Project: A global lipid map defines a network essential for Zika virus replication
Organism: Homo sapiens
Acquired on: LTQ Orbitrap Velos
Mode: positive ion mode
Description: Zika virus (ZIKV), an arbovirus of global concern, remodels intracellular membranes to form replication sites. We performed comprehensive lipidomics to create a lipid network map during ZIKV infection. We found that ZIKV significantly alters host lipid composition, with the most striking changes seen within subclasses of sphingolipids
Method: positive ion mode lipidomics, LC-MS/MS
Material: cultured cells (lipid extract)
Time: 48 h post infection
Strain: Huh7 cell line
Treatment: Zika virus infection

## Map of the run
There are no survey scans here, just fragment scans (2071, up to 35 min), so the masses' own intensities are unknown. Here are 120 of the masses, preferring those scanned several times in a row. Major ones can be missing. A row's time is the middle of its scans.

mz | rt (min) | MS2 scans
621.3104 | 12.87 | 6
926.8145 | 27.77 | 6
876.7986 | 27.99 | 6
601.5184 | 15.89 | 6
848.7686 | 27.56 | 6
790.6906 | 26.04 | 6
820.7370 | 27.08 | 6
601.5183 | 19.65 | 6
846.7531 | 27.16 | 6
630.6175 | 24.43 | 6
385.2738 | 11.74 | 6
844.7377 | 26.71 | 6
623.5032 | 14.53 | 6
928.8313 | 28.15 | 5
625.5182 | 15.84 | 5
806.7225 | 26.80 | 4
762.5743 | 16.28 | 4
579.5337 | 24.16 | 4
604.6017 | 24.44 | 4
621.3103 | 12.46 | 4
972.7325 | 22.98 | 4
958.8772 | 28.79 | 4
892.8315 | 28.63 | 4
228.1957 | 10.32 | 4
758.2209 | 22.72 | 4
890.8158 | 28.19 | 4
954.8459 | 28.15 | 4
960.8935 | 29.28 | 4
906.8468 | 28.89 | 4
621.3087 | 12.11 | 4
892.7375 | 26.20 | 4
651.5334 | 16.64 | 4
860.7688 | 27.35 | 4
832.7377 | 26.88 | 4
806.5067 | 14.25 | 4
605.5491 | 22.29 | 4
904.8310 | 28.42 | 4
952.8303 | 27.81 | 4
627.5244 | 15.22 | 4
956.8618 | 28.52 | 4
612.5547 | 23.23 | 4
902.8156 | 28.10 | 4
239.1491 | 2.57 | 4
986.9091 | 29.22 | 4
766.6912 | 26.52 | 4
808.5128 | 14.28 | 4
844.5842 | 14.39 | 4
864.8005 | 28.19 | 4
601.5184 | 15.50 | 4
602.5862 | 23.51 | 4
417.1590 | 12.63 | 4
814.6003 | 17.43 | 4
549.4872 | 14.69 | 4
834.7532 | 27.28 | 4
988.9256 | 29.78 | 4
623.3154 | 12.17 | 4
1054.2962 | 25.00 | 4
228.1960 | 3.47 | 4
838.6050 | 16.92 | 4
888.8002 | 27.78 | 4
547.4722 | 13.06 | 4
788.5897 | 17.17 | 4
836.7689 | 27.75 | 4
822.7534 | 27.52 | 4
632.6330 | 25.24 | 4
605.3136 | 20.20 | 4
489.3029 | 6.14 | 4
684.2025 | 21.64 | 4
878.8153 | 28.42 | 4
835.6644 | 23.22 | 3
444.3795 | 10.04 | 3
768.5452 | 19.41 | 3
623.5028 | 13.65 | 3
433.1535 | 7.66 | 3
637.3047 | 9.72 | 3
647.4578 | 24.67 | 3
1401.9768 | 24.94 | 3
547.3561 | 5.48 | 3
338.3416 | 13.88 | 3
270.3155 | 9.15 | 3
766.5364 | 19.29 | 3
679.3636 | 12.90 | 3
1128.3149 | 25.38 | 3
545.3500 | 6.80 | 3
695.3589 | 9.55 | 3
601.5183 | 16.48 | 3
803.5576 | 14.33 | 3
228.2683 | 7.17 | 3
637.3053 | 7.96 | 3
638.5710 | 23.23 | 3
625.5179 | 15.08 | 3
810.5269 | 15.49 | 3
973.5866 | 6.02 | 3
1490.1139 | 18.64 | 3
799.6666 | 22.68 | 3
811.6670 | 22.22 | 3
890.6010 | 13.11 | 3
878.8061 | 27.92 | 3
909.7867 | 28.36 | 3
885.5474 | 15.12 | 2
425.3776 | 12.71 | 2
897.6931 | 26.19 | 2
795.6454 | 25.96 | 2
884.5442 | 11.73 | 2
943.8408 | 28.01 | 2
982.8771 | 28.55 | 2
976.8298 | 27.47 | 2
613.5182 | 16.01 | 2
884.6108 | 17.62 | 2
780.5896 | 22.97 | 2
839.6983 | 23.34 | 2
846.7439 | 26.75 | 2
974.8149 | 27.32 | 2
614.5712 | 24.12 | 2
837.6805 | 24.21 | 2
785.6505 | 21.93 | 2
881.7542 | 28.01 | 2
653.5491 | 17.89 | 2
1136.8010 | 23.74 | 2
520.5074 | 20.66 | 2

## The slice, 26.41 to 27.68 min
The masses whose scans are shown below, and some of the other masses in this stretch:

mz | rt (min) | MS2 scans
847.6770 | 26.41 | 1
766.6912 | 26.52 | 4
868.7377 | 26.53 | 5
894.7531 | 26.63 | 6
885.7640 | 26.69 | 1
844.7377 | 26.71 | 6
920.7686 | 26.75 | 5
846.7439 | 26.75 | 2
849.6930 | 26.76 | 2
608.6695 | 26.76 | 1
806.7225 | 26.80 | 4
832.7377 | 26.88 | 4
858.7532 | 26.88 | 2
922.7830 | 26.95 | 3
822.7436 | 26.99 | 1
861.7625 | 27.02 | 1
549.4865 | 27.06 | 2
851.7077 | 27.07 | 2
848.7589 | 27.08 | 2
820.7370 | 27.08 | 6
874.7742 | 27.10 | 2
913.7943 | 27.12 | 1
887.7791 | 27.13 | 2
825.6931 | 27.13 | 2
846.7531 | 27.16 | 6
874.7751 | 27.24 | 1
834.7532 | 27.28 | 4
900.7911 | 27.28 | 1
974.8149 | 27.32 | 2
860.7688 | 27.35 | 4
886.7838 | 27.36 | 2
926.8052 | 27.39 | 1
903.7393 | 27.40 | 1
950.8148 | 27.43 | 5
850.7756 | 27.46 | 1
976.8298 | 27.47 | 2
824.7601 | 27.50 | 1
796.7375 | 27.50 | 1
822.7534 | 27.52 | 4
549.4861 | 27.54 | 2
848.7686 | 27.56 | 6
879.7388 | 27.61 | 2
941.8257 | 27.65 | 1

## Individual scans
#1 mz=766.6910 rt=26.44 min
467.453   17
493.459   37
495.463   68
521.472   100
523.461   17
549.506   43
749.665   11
The ion is C47H92NO6+. This scan alone may not settle the call.

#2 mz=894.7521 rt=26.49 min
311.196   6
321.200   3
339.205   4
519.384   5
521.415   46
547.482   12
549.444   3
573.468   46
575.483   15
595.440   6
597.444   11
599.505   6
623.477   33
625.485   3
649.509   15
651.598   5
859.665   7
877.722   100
Tentative composition C57H100NO6+.

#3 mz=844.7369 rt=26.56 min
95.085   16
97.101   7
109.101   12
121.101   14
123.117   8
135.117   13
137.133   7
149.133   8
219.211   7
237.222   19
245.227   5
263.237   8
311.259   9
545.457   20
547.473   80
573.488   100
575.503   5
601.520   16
Level 3: TG 50:4 | C53H94O6 | [M+NH4]+. Sum composition; the individual chains are not resolved.
Annotated peaks: 601.520: C39H69O4+; 575.503: C37H67O4+; 573.488: C37H65O4+; 547.473: C35H63O4+; 545.457: C35H61O4+; 311.259: C19H35O3+; 263.237: C18H31O+; 245.227: C18H29+; 237.222: C16H29O+; 219.211: C16H27+; 149.133: C11H17+; 137.133: C10H17+; 135.117: C10H15+; 123.117: C9H15+; 121.101: C9H13+; 109.101: C8H13+; 97.101: C7H13+; 95.085: C7H11+

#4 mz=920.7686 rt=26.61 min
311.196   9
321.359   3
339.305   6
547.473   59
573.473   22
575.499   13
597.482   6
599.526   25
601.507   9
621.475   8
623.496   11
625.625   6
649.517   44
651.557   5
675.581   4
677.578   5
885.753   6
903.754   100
The ion is C59H102NO6+.
Annotated peaks: 651.557: C40H75O6+; 649.517: C43H69O4+; 599.526: C36H71O6+; 573.473: C36H63NO4+•; 547.473: C35H63O4+; 339.305: C25H39+

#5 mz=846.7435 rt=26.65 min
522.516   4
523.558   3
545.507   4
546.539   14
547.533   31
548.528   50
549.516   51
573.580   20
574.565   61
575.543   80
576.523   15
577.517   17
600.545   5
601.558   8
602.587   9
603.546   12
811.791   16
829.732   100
Tentative composition C53H98NO6+. What was isolated is the M+2 isotope of that ion.

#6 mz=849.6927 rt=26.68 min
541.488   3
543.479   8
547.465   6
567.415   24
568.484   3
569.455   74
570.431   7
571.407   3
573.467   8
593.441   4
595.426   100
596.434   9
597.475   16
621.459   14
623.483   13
Comes out with scan 3, and together they fit one molecule, C53H94O6, as [M+NH4]+ there and [M+Na]+ here. So this ion is probably C53H94NaO6+.

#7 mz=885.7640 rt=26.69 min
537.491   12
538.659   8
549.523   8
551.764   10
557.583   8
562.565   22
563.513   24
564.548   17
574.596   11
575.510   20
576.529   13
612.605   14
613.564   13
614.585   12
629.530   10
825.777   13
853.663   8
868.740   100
Tentative composition C55H101N2O6+. This ion alone may not settle the call.
Annotated peaks: 868.740: C55H98NO6+ (loss of NH3); 564.548: C40H70N+; 563.513: C35H67N2O3+; 549.523: C36H69O3+; 537.491: C37H63NO+•

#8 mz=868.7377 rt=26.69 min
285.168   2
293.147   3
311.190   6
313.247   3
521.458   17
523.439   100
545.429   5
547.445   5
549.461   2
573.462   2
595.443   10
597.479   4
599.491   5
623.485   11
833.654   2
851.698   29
Tentative composition C55H98NO6+. This scan alone may not settle the call.
Annotated peaks: 523.439: C35H57NO2+•

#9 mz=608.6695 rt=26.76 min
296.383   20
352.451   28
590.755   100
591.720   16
Reads as inorganic or metal-containing ion. This scan alone may not settle the call.

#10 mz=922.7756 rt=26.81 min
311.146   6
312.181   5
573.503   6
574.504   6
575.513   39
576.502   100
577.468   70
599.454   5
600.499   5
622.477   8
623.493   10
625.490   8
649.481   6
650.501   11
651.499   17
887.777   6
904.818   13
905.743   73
Tentative composition C59H102NO6+. What was isolated is the M+2 isotope of that ion.

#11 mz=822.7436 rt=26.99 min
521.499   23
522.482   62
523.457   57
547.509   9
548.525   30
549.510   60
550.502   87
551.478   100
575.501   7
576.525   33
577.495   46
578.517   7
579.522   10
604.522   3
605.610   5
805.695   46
Tentative composition C51H98NO6+. What was isolated is the M+2 isotope of that ion.

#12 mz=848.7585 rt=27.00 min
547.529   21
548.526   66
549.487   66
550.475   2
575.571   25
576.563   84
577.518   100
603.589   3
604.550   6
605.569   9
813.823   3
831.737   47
Tentative composition C53H100NO6+. What was isolated is the M+2 isotope of that ion.

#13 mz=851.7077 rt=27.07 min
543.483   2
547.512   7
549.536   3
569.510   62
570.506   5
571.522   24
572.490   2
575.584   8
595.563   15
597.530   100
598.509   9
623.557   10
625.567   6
The ion is C53H96NaO6+. This scan alone may not settle the call.

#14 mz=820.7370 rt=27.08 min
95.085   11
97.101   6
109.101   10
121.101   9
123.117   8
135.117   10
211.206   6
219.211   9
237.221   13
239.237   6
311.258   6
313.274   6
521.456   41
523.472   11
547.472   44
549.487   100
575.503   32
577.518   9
triacylglycerol; TG 48:2; C51H94O6; [M+NH4]+.
Annotated peaks: 577.518: C37H69O4+; 575.503: C37H67O4+; 549.487: C35H65O4+; 547.472: C35H63O4+; 523.472: C33H63O4+; 521.456: C33H61O4+; 313.274: C19H37O3+; 311.258: C19H35O3+; 239.237: C16H31O+; 237.221: C16H29O+; 219.211: C16H27+; 211.206: C14H27O+; 135.117: C10H15+; 123.117: C9H15+; 121.101: C9H13+; 109.101: C8H13+; 97.101: C7H13+; 95.085: C7H11+

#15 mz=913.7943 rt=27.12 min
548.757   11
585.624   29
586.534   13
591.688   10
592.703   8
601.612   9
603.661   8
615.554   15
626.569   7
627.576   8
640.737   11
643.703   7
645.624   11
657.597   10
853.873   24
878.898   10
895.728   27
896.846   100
Tentative composition C57H105N2O6+. This ion alone may not settle the call.

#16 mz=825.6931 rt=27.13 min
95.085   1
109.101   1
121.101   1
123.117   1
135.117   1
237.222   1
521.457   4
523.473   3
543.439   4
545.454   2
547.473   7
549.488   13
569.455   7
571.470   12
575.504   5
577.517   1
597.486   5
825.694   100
Appears at about the same time as scan 14, and together they fit one molecule, C51H94O6, as [M+NH4]+ there and [M+Na]+ here. So this ion is probably C51H94NaO6+.
Annotated peaks: 825.694: C51H94NaO6+ precursor; 597.486: C37H66NaO4+; 575.504: C37H67O4+; 569.455: C35H62NaO4+; 549.488: C35H65O4+; 547.473: C35H63O4+; 523.473: C33H63O4+; 521.457: C33H61O4+; 237.222: C16H29O+; 135.117: C10H15+; 123.117: C9H15+; 121.101: C9H13+; 109.101: C8H13+; 95.085: C7H11+

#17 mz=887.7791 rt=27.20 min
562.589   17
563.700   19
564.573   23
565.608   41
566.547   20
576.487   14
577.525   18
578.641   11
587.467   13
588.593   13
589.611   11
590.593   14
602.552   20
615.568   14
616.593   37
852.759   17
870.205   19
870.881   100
Tentative composition C55H103N2O6+. This ion alone may not settle the call.

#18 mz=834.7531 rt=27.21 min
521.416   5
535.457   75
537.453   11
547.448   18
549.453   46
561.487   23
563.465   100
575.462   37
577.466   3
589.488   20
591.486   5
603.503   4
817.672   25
The ion is C52H100NO6+. This scan alone may not settle the call.

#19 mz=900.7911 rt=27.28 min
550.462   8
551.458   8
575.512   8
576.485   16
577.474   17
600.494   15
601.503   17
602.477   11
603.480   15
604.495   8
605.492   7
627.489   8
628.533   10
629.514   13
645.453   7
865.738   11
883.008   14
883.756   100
Tentative composition C57H104NO6+. What was isolated is the M+2 isotope of that ion.

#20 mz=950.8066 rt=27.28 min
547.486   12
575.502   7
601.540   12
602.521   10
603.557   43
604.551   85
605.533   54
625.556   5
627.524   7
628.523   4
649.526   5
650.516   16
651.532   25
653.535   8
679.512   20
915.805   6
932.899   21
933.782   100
Tentative composition C61H106NO6+. What was isolated is the M+2 isotope of that ion.

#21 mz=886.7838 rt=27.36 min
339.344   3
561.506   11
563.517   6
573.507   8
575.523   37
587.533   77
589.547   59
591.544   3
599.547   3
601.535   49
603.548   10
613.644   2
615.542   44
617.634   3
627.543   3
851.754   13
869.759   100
The ion is C56H104NO6+.

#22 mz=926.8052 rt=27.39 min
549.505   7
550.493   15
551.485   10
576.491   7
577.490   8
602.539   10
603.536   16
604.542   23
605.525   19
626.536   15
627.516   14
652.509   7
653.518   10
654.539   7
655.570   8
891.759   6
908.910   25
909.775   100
Tentative composition C59H106NO6+. What was isolated is the M+2 isotope of that ion.

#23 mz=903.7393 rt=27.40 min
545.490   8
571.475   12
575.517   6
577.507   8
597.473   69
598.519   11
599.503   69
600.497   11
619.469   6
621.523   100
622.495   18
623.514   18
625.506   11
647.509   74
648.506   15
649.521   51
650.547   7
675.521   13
Tentative composition C59H99O6+.
Annotated peaks: 649.521: C43H69O4+; 622.495: C41H66O4+•; 621.523: C42H69O3+; 599.503: C39H67O4+; 575.517: C41H67O+

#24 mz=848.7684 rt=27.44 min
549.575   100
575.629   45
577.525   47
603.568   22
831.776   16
The ion is C53H102NO6+. This scan alone may not settle the call.

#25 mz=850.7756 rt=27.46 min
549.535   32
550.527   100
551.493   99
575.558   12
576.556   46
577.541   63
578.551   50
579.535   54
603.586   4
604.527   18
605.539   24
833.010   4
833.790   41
Tentative composition C53H102NO6+. What was isolated is the M+2 isotope of that ion.

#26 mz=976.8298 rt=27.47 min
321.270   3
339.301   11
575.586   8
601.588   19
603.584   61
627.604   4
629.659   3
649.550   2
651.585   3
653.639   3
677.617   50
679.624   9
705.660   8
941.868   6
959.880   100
The ion is C63H110NO6+. This scan alone may not settle the call.

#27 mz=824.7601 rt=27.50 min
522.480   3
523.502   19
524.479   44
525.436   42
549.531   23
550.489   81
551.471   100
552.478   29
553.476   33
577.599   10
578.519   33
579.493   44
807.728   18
Tentative composition C51H100NO6+. What was isolated is the M+2 isotope of that ion.

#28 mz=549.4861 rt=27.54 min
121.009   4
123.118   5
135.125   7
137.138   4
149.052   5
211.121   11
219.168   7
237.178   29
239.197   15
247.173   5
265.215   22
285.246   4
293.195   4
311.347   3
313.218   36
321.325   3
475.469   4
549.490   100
The ion is C35H65O4+. This scan alone may not settle the call.

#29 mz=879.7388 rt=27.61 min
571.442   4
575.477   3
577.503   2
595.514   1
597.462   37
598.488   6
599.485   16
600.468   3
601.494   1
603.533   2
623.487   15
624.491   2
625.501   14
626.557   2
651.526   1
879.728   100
The ion is C55H100NaO6+. This scan alone may not settle the call.

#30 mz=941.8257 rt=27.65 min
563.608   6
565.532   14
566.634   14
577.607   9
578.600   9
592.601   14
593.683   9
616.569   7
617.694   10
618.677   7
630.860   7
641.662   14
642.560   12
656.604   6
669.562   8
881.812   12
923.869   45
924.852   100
Tentative composition C59H109N2O6+. This ion alone may not settle the call.

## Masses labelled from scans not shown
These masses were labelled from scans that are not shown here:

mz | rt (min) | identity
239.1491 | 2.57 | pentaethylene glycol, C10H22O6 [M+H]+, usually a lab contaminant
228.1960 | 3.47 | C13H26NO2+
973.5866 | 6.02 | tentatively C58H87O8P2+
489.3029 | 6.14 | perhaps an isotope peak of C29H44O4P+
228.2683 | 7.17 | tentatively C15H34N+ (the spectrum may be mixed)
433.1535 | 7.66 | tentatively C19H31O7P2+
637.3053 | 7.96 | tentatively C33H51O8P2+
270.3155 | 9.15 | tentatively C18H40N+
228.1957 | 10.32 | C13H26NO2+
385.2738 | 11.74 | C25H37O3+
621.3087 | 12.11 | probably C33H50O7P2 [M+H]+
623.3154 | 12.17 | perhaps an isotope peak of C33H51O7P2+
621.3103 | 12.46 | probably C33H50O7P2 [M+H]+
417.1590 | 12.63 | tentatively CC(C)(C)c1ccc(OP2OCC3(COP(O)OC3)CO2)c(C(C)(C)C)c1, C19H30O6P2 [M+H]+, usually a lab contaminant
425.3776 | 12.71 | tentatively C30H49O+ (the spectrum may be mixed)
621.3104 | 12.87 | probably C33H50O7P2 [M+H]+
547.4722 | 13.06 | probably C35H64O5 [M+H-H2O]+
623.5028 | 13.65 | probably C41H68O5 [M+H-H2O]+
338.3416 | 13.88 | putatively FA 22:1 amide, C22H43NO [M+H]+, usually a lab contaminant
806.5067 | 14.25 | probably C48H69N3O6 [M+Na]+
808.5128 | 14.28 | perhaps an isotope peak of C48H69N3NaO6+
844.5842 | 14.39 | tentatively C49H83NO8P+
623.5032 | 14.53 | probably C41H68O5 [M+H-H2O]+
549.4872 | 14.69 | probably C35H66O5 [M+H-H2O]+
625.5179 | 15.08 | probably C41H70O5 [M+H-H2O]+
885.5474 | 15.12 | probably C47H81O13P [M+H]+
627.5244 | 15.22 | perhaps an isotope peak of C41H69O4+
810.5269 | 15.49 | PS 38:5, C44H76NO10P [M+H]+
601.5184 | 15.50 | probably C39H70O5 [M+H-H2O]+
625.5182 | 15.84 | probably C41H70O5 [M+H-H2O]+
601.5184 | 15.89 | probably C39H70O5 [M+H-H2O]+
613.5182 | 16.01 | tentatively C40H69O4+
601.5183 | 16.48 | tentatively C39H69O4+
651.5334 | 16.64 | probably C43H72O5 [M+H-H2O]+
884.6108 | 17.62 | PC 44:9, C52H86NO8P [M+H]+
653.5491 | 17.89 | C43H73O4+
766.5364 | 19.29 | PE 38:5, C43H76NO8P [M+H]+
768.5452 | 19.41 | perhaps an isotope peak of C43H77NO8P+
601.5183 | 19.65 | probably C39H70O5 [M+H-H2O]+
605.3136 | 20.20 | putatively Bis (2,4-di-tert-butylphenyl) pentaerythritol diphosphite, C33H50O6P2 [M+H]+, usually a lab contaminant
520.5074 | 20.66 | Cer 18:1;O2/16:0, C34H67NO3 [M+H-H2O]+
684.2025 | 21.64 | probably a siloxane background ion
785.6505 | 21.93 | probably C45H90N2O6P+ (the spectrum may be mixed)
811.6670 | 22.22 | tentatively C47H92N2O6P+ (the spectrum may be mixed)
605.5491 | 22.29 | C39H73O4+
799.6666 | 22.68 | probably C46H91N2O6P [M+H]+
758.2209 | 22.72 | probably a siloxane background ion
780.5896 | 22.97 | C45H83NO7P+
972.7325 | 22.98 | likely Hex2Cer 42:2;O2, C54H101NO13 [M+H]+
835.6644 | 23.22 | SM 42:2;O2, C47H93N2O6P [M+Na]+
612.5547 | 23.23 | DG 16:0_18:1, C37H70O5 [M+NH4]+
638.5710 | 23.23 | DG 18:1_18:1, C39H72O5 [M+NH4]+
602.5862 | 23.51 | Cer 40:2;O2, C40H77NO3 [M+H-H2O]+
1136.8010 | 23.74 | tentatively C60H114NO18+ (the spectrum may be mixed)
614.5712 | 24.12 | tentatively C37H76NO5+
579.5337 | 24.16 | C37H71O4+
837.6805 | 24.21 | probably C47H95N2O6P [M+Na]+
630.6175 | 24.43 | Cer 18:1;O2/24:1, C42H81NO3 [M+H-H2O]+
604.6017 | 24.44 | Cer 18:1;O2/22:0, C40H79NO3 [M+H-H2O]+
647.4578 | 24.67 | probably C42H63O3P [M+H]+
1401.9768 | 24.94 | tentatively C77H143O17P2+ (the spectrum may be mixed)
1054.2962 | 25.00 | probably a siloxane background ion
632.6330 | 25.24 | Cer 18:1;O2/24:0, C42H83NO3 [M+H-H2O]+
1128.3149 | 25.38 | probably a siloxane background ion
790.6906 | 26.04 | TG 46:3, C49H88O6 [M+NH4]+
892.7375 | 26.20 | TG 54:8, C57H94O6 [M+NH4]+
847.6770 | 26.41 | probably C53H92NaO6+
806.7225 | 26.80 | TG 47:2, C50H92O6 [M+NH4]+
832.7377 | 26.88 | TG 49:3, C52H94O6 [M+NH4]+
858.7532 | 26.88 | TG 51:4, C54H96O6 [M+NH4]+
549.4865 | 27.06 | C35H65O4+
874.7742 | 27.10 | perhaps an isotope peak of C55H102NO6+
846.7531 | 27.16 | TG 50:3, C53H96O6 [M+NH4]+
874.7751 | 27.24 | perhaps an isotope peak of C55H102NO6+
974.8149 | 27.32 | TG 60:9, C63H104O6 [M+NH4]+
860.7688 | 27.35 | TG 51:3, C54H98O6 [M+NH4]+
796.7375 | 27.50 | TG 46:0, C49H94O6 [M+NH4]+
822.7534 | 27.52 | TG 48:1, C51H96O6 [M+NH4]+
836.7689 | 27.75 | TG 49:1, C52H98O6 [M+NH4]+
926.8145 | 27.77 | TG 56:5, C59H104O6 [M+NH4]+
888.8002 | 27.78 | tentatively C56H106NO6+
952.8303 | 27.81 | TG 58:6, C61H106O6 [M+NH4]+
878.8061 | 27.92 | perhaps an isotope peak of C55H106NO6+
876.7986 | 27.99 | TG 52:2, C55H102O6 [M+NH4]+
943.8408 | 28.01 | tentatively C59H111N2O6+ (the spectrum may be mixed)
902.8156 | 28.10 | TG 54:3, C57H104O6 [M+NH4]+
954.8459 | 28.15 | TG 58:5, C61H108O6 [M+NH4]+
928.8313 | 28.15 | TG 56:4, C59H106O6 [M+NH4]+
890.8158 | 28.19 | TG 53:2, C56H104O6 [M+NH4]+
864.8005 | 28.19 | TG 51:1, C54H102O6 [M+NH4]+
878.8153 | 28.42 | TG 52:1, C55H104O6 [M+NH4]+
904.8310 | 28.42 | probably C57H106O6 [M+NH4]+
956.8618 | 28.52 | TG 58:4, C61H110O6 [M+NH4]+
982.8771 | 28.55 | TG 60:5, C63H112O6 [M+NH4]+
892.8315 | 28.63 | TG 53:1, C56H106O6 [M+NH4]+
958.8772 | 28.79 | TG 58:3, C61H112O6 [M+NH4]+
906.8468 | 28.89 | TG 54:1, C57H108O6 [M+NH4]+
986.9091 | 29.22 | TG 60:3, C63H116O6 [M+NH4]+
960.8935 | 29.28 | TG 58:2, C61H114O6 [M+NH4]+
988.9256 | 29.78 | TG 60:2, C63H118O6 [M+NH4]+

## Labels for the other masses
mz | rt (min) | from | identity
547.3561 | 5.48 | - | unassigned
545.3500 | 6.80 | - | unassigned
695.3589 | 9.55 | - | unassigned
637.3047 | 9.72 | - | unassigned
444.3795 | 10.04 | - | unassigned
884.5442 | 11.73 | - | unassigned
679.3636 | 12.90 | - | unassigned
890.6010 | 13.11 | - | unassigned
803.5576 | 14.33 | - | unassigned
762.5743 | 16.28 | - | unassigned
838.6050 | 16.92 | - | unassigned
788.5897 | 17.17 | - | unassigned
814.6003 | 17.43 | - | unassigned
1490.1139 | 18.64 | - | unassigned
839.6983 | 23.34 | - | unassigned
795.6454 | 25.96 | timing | probably [M+Na]+ of the molecule that gives 790.6906 (TG 46:3)
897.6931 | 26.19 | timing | probably [M+Na]+ of the molecule that gives 892.7375 (TG 54:8)
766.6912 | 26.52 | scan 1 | probably C47H92NO6+
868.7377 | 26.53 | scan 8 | tentatively C55H98NO6+
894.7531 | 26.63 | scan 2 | tentatively C57H100NO6+
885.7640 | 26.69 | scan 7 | tentatively C55H101N2O6+
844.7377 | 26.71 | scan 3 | TG 50:4, C53H94O6 [M+NH4]+
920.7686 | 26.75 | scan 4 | C59H102NO6+
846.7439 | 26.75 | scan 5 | perhaps an isotope peak of C53H98NO6+
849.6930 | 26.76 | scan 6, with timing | probably [M+Na]+ of the molecule that gives 844.7377 (TG 50:4)
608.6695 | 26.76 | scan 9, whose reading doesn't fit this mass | unassigned
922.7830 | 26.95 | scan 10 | perhaps an isotope peak of C59H102NO6+
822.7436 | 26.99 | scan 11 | perhaps an isotope peak of C51H98NO6+
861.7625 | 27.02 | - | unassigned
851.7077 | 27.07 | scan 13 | probably C53H96NaO6+
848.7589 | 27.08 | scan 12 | perhaps an isotope peak of C53H100NO6+
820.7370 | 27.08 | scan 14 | TG 48:2, C51H94O6 [M+NH4]+
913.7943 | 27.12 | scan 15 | tentatively C57H105N2O6+
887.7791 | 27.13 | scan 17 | tentatively C55H103N2O6+
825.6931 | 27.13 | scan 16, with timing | probably [M+Na]+ of the molecule that gives 820.7370 (TG 48:2)
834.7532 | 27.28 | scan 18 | probably C52H100NO6+
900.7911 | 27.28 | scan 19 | perhaps an isotope peak of C57H104NO6+
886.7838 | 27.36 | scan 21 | probably C56H104NO6+
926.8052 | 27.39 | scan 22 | perhaps an isotope peak of C59H106NO6+
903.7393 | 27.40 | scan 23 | tentatively C59H99O6+
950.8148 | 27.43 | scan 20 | perhaps an isotope peak of C61H106NO6+
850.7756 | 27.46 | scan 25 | perhaps an isotope peak of C53H102NO6+
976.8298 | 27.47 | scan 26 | probably C63H110NO6+
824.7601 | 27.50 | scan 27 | perhaps an isotope peak of C51H100NO6+
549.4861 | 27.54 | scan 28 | probably C35H65O4+
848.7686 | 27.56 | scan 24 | probably C53H102NO6+
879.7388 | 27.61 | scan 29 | probably C55H100NaO6+
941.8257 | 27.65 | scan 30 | tentatively C59H109N2O6+
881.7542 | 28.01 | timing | probably [M+Na]+ of the molecule that gives 876.7986 (TG 52:2)
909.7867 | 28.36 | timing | probably [M+Na]+ of the molecule that gives 904.8310 (C57H106O6)

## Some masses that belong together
- At 26.04 min, 2 masses probably come from one molecule, TG 46:3 (C49H88O6): 790.6906 [M+NH4]+ and 795.6454 [M+Na]+.
- At 26.20 min, 2 masses probably come from one molecule, TG 54:8 (C57H94O6): 892.7375 [M+NH4]+ and 897.6931 [M+Na]+.
- At 26.71 min, 2 masses probably come from one molecule, TG 50:4 (C53H94O6): 844.7377 [M+NH4]+ and 849.6930 [M+Na]+.
- At 27.08 min, 2 masses probably come from one molecule, TG 48:2 (C51H94O6): 820.7370 [M+NH4]+ and 825.6931 [M+Na]+.
- At 27.99 min, 2 masses probably come from one molecule, TG 52:2 (C55H102O6): 876.7986 [M+NH4]+ and 881.7542 [M+Na]+.
- At 28.42 min, 2 masses probably come from one molecule, C57H106O6: 904.8310 [M+NH4]+ and 909.7867 [M+Na]+.